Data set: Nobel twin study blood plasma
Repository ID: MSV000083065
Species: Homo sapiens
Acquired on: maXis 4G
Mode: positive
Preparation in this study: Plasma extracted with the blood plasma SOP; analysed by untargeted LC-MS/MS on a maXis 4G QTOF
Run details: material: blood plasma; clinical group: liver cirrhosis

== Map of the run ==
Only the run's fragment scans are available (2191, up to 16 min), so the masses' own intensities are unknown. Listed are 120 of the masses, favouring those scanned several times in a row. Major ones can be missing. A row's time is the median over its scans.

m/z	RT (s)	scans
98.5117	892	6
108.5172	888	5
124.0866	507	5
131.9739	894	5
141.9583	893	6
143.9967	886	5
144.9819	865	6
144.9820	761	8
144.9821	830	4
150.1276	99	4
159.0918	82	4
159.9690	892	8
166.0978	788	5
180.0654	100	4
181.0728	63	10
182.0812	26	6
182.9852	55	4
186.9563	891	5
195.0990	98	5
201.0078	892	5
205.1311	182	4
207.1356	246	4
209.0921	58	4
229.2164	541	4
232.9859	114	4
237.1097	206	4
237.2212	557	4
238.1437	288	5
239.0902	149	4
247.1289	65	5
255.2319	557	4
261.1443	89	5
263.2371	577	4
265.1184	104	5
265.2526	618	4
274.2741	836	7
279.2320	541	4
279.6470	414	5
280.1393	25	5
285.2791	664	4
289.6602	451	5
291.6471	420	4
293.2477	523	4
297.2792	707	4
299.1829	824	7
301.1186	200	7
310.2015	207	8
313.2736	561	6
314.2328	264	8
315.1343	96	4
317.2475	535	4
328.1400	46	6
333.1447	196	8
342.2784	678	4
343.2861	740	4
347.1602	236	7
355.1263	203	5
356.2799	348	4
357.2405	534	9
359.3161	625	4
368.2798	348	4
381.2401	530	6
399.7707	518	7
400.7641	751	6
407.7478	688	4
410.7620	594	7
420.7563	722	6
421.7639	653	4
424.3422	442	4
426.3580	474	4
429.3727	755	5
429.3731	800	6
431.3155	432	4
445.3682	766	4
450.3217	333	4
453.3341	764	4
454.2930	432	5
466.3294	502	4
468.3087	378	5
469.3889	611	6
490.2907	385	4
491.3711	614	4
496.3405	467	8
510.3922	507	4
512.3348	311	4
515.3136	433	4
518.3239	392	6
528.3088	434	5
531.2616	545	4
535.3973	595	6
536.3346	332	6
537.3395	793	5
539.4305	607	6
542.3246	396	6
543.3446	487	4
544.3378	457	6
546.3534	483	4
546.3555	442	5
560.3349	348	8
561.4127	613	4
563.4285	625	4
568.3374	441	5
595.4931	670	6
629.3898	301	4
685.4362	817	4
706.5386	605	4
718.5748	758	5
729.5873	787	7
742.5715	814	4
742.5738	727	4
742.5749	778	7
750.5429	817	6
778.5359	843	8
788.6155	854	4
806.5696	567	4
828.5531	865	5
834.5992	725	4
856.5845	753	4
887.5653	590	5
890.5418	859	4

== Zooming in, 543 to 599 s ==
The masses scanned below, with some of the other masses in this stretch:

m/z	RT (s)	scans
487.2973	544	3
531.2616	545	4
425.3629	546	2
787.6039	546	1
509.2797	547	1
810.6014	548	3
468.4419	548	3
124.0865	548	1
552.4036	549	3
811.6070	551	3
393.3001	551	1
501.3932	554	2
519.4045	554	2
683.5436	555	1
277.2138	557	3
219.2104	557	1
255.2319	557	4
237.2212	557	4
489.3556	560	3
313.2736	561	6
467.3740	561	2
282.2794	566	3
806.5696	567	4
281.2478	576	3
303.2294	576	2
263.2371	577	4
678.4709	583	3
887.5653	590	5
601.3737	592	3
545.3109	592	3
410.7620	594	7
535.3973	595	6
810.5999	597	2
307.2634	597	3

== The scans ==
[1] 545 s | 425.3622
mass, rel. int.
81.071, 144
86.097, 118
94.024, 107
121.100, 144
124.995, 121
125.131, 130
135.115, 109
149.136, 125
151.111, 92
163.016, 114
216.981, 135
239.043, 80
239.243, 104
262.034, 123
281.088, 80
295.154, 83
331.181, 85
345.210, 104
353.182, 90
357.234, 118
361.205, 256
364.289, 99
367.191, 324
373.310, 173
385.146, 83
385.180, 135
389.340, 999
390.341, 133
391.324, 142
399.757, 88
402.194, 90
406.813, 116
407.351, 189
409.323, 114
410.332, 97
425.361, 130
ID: Losses from the precursor: H2O to 407.351, 2 H2O to 389.340. Fragments with one fitting formula: 151.111 C10H15O+.

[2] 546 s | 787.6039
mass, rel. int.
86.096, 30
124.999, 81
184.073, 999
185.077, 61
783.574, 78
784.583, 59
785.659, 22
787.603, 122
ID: Ion formula C44H85NO8P+; adduct and structure open. The selected precursor is its M+1 isotope peak. Estimated probability 0.97.

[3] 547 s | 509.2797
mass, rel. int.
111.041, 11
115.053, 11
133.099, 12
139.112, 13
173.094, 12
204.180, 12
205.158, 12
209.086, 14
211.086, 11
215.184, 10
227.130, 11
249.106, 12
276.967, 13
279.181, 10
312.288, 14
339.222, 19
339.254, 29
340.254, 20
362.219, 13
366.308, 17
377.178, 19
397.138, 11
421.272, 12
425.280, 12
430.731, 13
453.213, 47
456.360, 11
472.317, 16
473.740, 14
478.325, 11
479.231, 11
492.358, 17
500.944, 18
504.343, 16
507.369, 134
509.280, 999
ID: Ion formula probably C29H43NaO4P+. Another ion of the same compound would help confirm this.

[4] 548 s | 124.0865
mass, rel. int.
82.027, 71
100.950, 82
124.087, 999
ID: Ion formula C6H10N3+; adduct and structure open. This scan alone may not settle the call.

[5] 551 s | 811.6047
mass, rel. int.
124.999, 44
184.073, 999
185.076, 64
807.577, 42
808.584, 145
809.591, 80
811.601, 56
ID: Lipid PC 38:4 (C46H84NO8P, [M+H]+); chains and positions are not fixed. The selected precursor is its M+1 isotope peak. Estimated probability 0.91.

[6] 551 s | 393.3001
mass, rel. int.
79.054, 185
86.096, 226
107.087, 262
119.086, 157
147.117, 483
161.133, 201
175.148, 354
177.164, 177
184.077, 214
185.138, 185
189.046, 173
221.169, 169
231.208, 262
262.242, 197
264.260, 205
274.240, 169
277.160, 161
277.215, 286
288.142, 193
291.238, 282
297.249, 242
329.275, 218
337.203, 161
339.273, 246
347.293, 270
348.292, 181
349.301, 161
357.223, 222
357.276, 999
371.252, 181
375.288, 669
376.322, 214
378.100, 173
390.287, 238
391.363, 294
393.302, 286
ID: Losses from the precursor: H2O to 375.288, CH2O2 to 347.293. Fragments with one fitting formula: 147.117 C11H15+, 79.054 C6H7+.

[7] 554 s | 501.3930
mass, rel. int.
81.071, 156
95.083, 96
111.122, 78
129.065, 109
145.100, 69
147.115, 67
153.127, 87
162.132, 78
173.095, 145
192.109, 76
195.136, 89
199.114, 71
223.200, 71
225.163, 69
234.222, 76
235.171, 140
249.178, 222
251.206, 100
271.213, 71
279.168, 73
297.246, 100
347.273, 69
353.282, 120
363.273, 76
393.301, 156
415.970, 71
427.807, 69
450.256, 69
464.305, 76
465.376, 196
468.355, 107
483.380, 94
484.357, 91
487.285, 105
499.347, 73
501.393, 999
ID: Ion formula C32H53O4+; adduct and structure open. This scan alone may not settle the call.

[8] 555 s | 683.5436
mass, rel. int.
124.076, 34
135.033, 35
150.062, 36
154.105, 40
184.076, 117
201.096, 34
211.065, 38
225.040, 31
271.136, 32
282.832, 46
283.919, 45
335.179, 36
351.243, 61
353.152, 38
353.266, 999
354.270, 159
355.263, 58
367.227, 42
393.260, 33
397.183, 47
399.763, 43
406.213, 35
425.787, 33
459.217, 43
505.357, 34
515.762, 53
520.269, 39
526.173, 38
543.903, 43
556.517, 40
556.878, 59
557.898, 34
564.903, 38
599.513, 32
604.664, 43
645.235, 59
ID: Ion formula probably C38H76NaO8+. Another ion of the same compound would help confirm this. Estimated probability 0.81.
Annotated peaks: 353.266 C19H38NaO4+; 355.263 C24H35O2+

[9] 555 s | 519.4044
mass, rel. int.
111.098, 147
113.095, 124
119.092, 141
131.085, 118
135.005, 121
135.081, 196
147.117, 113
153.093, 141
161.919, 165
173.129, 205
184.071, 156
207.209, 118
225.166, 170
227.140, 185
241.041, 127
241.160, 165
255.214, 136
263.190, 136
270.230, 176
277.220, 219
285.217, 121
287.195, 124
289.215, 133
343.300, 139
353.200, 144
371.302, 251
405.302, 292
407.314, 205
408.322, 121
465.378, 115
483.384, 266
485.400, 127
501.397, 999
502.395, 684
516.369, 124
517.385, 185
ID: Ion formula probably C32H55O5+.

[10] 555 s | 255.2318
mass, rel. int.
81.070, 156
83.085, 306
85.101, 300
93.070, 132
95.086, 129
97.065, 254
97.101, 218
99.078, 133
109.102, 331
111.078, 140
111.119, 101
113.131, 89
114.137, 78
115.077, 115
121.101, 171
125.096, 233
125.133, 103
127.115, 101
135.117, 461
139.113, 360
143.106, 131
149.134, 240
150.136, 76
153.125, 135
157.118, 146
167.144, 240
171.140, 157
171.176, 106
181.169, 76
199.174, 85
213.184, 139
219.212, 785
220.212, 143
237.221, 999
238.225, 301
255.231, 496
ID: Ion formula C16H31O2+; adduct and structure open.

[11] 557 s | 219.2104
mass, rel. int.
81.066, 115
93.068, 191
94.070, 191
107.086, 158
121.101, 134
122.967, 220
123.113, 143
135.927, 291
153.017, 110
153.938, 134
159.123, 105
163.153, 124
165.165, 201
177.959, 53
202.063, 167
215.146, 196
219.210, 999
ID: Ion formula C16H27+; adduct and structure open. This scan alone may not settle the call. Some main peaks are unassigned, so the spectrum may be mixed.

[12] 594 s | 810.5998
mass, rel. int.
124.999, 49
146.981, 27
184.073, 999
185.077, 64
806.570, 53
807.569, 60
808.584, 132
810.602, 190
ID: Ion C46H85NO8P+, likely [M+H]+ of C46H84NO8P; structure open. Estimated probability 0.98.
Annotated peaks: 124.999 C2H6O4P+; 184.073 C5H15NO4P+; 810.602 C46H85NO8P+ precursor

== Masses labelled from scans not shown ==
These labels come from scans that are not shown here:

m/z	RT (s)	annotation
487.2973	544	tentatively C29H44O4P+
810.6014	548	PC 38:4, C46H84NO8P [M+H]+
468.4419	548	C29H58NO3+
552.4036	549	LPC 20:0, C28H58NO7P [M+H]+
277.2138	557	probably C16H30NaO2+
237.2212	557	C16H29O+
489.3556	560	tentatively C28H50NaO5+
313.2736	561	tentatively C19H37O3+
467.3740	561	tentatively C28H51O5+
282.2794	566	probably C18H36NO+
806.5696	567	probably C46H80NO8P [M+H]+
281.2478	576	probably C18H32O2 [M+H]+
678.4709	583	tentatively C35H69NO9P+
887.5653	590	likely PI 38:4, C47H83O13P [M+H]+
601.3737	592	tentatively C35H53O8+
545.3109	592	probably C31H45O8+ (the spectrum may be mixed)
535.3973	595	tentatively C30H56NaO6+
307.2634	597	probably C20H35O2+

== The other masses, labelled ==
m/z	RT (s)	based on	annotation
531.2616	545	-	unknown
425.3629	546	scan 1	unknown
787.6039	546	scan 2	perhaps an isotope peak of C44H85NO8P+
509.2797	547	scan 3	tentatively C29H43NaO4P+
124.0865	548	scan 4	probably C6H10N3+
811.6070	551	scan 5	perhaps an isotope peak of C46H85NO8P+
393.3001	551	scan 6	unknown
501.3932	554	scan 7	probably C32H53O4+
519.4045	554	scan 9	tentatively C32H55O5+
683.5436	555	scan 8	tentatively C38H76NaO8+
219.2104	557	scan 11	probably C16H27+ (the spectrum may be mixed)
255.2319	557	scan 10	probably C16H31O2+
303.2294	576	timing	probably [M+Na]+ of the molecule that gives 281.2478 (C18H32O2)
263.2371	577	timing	probably [M+H-H2O]+ of the molecule that gives 281.2478 (C18H32O2)
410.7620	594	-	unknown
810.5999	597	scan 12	probably C46H84NO8P [M+H]+

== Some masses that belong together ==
- At 576 s, 3 masses probably come from one molecule, C18H32O2: 281.2478 [M+H]+, 303.2294 [M+Na]+ and 263.2371 [M+H-H2O]+.